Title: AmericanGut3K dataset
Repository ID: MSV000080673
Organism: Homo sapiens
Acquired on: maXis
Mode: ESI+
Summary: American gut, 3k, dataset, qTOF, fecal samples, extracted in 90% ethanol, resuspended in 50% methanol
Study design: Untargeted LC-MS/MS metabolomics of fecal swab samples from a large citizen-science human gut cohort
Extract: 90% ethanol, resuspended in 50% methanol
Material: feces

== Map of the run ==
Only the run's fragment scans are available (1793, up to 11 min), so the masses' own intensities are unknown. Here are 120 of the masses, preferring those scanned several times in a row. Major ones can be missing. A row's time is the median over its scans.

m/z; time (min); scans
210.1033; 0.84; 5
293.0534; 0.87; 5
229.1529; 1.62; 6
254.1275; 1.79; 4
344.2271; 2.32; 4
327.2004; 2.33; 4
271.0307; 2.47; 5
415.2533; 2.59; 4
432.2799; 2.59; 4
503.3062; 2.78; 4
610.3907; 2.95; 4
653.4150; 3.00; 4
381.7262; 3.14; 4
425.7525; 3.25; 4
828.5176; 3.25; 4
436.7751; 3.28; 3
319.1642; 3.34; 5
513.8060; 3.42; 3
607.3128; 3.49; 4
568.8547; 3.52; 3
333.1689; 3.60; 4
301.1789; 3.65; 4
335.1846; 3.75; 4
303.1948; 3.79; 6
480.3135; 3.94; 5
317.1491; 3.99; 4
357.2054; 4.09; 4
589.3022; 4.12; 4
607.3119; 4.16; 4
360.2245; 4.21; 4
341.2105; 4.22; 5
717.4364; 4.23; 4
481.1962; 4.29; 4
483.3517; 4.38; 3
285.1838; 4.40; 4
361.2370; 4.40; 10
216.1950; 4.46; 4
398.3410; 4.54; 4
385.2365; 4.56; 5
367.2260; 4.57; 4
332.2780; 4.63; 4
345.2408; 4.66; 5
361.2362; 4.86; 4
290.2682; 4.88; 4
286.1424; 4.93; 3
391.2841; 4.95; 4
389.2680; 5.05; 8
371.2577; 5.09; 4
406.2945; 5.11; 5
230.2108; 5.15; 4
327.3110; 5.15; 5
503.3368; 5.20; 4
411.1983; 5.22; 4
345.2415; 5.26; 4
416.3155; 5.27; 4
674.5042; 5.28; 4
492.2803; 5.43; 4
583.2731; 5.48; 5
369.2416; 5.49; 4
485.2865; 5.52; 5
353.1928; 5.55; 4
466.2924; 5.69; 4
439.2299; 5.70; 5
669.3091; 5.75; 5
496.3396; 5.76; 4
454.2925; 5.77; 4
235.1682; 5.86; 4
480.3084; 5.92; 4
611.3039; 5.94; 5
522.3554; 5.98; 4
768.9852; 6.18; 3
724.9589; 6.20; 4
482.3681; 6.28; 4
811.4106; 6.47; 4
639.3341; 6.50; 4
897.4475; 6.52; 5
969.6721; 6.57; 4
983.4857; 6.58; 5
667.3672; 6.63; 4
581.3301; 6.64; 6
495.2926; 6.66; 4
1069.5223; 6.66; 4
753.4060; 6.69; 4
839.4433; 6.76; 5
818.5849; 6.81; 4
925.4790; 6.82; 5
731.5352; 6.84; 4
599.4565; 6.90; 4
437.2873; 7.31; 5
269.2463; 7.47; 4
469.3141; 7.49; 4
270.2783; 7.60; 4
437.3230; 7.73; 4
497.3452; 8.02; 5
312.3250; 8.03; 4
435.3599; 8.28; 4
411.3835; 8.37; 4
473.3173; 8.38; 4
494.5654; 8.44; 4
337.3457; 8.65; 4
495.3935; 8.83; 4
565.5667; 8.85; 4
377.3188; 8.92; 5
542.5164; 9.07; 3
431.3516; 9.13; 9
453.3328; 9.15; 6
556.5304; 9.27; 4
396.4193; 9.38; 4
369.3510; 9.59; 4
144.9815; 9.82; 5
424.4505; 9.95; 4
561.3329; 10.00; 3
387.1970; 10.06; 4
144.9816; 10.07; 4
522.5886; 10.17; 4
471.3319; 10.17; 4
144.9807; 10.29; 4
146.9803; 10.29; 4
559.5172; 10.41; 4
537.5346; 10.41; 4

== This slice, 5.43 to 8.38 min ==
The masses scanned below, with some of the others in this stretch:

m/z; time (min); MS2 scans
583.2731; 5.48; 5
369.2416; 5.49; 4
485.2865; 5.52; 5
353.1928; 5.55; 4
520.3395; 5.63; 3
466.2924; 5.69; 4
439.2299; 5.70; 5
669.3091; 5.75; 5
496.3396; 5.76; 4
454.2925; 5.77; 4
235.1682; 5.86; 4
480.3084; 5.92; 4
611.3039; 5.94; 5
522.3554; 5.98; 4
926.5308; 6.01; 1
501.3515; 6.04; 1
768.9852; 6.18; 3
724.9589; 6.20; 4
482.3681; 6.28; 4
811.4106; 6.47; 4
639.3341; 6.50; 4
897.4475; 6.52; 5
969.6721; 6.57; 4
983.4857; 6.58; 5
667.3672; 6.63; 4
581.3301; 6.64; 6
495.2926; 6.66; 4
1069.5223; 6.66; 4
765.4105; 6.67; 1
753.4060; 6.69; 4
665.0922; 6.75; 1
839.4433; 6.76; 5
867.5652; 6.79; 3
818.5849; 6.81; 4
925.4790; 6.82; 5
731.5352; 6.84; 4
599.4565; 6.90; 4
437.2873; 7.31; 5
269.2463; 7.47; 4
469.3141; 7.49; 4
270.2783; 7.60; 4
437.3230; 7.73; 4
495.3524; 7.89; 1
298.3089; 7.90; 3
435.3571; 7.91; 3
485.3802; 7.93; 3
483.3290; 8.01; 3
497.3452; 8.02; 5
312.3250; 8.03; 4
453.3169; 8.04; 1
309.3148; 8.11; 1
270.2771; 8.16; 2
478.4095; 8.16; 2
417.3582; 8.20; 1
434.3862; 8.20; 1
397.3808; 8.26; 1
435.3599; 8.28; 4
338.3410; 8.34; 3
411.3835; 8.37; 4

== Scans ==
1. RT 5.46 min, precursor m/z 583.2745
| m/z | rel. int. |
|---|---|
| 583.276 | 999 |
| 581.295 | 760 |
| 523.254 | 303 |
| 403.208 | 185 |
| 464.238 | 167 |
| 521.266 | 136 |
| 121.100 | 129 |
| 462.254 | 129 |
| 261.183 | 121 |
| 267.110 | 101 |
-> Neutral losses: C2H4O2 to 523.254, C6H12O6 to 403.208. Fragments with one fitting formula: 121.100 C9H13+. Formula: undetermined. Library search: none.

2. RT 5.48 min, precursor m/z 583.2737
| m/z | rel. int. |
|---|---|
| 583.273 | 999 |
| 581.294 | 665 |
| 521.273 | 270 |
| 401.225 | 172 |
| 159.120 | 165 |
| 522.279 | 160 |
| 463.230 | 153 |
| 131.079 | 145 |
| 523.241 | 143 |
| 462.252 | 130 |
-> Best ion formula, uncertain: C27H44NaO12+. This scan alone may not settle the call.

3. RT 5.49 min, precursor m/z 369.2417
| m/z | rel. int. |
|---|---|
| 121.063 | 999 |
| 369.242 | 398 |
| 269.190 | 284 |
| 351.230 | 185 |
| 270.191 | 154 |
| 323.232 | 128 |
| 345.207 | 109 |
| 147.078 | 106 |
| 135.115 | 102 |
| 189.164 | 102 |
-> Best ion formula, uncertain: C24H33O3+. This scan alone may not settle the call.

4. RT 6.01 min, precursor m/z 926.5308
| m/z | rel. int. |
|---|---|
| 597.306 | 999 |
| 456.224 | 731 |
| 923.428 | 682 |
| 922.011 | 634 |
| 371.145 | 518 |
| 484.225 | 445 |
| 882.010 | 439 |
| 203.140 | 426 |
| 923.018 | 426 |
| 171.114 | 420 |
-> Formula: undetermined. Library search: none.

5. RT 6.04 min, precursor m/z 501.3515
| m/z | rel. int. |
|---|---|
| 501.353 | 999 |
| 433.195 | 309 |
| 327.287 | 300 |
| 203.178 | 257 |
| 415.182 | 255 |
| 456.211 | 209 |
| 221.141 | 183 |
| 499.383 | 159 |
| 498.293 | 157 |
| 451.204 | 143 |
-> Formula: undetermined. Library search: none.

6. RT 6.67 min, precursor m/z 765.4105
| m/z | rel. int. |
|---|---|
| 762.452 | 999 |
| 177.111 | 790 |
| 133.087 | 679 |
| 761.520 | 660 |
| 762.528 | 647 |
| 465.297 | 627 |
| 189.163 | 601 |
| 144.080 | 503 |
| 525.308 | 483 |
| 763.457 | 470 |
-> Fragments with one fitting formula: 144.080 C10H10N+, 133.087 C6H13O3+. Formula: undetermined. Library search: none.

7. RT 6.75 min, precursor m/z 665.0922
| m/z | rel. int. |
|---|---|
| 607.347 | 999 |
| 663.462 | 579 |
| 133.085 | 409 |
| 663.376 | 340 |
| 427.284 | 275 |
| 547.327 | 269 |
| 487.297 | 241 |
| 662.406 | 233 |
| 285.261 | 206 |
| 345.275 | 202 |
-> Formula: undetermined. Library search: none.

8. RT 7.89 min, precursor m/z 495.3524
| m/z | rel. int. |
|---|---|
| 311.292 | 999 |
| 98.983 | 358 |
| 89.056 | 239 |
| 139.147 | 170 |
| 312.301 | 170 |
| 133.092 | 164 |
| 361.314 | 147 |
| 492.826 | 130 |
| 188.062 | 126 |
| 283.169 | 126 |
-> Best ion formula, uncertain: C24H52N2O6P+. This scan alone may not settle the call. Confidence 0.69.
Peak assignments:
  98.983 H4O4P+
  139.147 C10H19+
  311.292 C20H39O2+

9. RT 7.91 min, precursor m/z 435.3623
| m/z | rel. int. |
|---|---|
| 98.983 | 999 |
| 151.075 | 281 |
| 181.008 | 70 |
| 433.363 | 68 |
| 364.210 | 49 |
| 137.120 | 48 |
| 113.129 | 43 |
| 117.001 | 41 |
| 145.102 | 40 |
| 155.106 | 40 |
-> Best ion formula, uncertain: C24H52O4P+. This scan alone may not settle the call.

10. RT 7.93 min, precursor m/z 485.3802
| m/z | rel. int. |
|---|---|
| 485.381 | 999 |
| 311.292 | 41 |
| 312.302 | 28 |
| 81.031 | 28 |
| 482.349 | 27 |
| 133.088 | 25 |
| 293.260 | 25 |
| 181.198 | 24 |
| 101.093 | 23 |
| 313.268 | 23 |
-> Best ion formula, uncertain: C28H53O6+. This scan alone may not settle the call.

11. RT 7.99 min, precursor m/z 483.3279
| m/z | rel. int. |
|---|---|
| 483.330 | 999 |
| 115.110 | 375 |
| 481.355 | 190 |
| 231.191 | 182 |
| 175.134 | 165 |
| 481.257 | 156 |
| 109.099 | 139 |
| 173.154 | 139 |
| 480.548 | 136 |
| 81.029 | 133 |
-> Best ion formula, uncertain: C25H48NaO7+. This ion alone may not settle the call.

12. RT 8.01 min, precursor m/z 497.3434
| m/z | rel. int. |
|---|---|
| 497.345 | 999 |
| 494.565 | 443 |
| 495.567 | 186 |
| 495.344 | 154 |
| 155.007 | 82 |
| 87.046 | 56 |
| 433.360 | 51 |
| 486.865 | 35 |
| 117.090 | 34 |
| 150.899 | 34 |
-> Best ion formula, uncertain: C28H49O7+. This scan alone may not settle the call.

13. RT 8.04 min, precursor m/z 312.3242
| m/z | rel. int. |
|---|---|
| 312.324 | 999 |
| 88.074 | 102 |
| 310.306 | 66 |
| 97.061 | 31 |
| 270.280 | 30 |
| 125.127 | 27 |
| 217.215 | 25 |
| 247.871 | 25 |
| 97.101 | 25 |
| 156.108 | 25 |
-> Ion formula C20H42NO+; adduct and structure open. This scan alone may not settle the call.

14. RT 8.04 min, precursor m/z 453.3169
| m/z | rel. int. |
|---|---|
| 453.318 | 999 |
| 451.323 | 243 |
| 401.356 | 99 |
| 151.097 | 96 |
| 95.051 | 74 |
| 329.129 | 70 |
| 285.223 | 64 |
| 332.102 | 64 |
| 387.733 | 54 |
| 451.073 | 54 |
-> Best ion formula, uncertain: C24H46NaO6+. This scan alone may not settle the call.

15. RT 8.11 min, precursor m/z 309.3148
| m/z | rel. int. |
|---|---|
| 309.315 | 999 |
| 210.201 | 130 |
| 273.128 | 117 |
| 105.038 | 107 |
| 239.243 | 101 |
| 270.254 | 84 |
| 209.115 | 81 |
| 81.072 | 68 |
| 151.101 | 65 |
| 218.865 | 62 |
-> Best ion formula, uncertain: C21H41O+. This scan alone may not settle the call.

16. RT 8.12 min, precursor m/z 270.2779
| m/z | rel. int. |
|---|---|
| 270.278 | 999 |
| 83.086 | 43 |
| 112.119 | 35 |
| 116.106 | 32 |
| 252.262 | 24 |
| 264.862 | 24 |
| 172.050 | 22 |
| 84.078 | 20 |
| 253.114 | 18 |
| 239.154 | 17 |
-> Best ion formula, uncertain: C17H36NO+.

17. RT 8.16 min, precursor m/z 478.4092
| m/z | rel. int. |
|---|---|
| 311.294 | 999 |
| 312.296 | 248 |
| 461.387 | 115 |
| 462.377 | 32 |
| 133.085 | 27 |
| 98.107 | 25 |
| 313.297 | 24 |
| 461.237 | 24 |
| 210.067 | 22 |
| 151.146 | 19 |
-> Ion formula C26H56NO6+; adduct and structure open. Some main peaks are unassigned, so the spectrum may be mixed.

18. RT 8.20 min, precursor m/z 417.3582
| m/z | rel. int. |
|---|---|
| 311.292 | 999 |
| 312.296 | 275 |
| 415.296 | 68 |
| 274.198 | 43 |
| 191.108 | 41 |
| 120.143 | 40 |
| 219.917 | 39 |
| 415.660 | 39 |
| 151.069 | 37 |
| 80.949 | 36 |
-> [M+H]+ of C24H48O5; a weak lead is 2-[2-(2-hydroxyethoxy)ethoxy]ethyl octadecanoate, CCCCCCCCCCCCCCCCCC(=O)OCCOCCOCCO or something close to it. Confidence 0.51. Class: Fatty Acyls.
Peak assignments:
  311.292 C20H39O2+
Structure candidates for C24H48O5 [M+H]+, most likely first:
  39% 2-[2-(2-hydroxyethoxy)ethoxy]ethyl octadecanoate, CCCCCCCCCCCCCCCCCC(=O)OCCOCCOCCO
  24% 2-[2-(2-hydroxyethoxy)ethoxy]ethyl 16-methylheptadecanoate, CC(C)CCCCCCCCCCCCCCC(=O)OCCOCCOCCO
  37% other

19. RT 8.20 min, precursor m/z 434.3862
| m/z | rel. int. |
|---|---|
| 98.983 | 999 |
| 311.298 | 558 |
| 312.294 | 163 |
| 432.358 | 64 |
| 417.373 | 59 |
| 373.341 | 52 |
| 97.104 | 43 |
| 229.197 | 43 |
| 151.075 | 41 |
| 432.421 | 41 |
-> Comes out with scan 18, and the two masses fit one molecule, C24H48O5, as [M+H]+ there and [M+NH4]+ here. So this ion is probably C24H52NO5+.

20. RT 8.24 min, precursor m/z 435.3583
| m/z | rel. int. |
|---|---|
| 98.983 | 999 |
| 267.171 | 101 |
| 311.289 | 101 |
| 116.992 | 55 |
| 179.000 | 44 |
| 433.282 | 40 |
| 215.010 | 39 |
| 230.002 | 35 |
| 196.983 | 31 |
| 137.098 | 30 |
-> [M+H]+ of C24H51O4P; best candidate, uncertain: Tris(2-ethylhexyl)phosphate, CCCCC(CC)COP(=O)(OCC(CC)CCCC)OCC(CC)CCCC. Confidence 0.53. Class: Organic phosphoric acids and derivatives. This scan alone may not settle the call.
Peak assignments:
  98.983 H4O4P+
  267.171 C12H28O4P+
Structure candidates for C24H51O4P [M+H]+, most likely first:
  53% Tris(2-ethylhexyl)phosphate, CCCCC(CC)COP(=O)(OCC(CC)CCCC)OCC(CC)CCCC
  6% trioctyl phosphate, CCCCCCCCOP(=O)(OCCCCCCCC)OCCCCCCCC
  41% other

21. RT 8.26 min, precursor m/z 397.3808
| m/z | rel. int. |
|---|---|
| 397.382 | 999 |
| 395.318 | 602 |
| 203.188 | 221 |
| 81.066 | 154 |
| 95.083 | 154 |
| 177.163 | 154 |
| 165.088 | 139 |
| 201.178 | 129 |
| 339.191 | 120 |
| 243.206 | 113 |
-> Best ion formula, uncertain: C29H49+. This scan alone may not settle the call. Some main peaks are unassigned, so the spectrum may be mixed.

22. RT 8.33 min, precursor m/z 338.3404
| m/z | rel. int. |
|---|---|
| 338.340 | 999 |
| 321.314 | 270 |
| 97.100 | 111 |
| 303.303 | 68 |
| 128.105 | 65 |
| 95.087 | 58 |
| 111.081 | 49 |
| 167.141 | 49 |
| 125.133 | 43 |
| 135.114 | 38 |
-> Ion formula C22H44NO+; adduct and structure open. This scan alone may not settle the call. Confidence 0.97.
Peak assignments:
  111.081 C7H11O+
  125.133 C9H17+
  303.303 C22H39+ (H2O + NH3 lost)
  321.314 C22H41O+ (NH3 lost)
  338.340 C22H44NO+ (precursor)

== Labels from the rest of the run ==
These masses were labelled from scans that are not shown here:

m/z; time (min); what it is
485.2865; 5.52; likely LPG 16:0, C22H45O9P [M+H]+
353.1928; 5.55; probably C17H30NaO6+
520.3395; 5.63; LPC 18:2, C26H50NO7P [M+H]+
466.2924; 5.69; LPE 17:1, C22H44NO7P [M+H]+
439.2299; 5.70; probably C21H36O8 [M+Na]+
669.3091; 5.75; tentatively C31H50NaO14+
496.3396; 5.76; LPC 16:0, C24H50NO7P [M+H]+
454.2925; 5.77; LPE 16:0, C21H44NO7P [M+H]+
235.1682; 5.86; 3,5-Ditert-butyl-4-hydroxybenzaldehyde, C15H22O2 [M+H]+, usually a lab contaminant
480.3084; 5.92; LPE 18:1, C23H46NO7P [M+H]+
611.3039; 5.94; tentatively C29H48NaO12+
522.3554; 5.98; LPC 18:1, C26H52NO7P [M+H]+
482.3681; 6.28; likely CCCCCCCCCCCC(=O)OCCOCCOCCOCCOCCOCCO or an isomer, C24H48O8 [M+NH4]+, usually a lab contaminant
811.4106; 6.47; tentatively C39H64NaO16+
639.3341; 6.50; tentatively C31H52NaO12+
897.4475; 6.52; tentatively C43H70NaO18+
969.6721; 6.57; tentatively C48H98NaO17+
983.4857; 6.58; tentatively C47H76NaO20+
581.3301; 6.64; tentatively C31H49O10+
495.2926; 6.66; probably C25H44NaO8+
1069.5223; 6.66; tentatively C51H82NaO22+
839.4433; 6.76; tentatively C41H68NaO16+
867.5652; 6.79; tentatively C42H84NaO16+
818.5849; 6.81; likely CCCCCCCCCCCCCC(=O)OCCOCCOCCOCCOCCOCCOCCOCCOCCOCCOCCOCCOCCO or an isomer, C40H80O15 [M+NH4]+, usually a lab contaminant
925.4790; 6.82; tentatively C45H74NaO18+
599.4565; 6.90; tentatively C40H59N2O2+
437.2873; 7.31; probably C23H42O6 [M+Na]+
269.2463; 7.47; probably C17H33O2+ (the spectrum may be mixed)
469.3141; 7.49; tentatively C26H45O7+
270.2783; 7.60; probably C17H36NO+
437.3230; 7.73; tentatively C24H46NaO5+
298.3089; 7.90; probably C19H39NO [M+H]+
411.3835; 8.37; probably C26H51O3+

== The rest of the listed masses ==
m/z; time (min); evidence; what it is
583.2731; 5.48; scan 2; tentatively C27H44NaO12+
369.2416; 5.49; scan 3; tentatively C24H33O3+
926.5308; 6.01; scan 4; unlabelled
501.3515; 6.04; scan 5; unlabelled
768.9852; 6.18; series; probably an ethoxylated polymer, one of a series 44.026 Da apart in neutral mass
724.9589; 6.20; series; probably an ethoxylated polymer, one of a series 44.026 Da apart in neutral mass
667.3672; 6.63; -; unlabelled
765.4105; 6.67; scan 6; unlabelled
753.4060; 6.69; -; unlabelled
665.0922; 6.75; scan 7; unlabelled
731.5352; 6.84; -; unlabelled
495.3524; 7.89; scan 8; tentatively C24H52N2O6P+
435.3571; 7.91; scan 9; tentatively C24H52O4P+
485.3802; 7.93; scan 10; tentatively C28H53O6+
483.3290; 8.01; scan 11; tentatively C25H48NaO7+
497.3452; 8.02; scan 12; tentatively C28H49O7+
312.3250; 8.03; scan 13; probably C20H42NO+
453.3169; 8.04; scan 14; tentatively C24H46NaO6+
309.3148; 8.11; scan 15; tentatively C21H41O+
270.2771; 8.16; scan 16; tentatively C17H36NO+
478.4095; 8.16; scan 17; probably C26H56NO6+ (the spectrum may be mixed)
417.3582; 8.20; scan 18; tentatively 2-[2-(2-hydroxyethoxy)ethoxy]ethyl octadecanoate or an isomer, C24H48O5 [M+H]+, usually a lab contaminant
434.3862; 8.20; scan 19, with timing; probably [M+NH4]+ of the molecule that gives 417.3582 (C24H48O5), usually a lab contaminant
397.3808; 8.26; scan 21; tentatively C29H49+ (the spectrum may be mixed)
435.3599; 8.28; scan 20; tentatively Tris(2-ethylhexyl)phosphate, C24H51O4P [M+H]+, usually a lab contaminant
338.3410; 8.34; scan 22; probably C22H44NO+

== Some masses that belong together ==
- At 8.20 min, 2 masses probably come from one molecule, tentatively 2-[2-(2-hydroxyethoxy)ethoxy]ethyl octadecanoate or an isomer (C24H48O5), usually a lab contaminant: 417.3582 [M+H]+ and 434.3862 [M+NH4]+.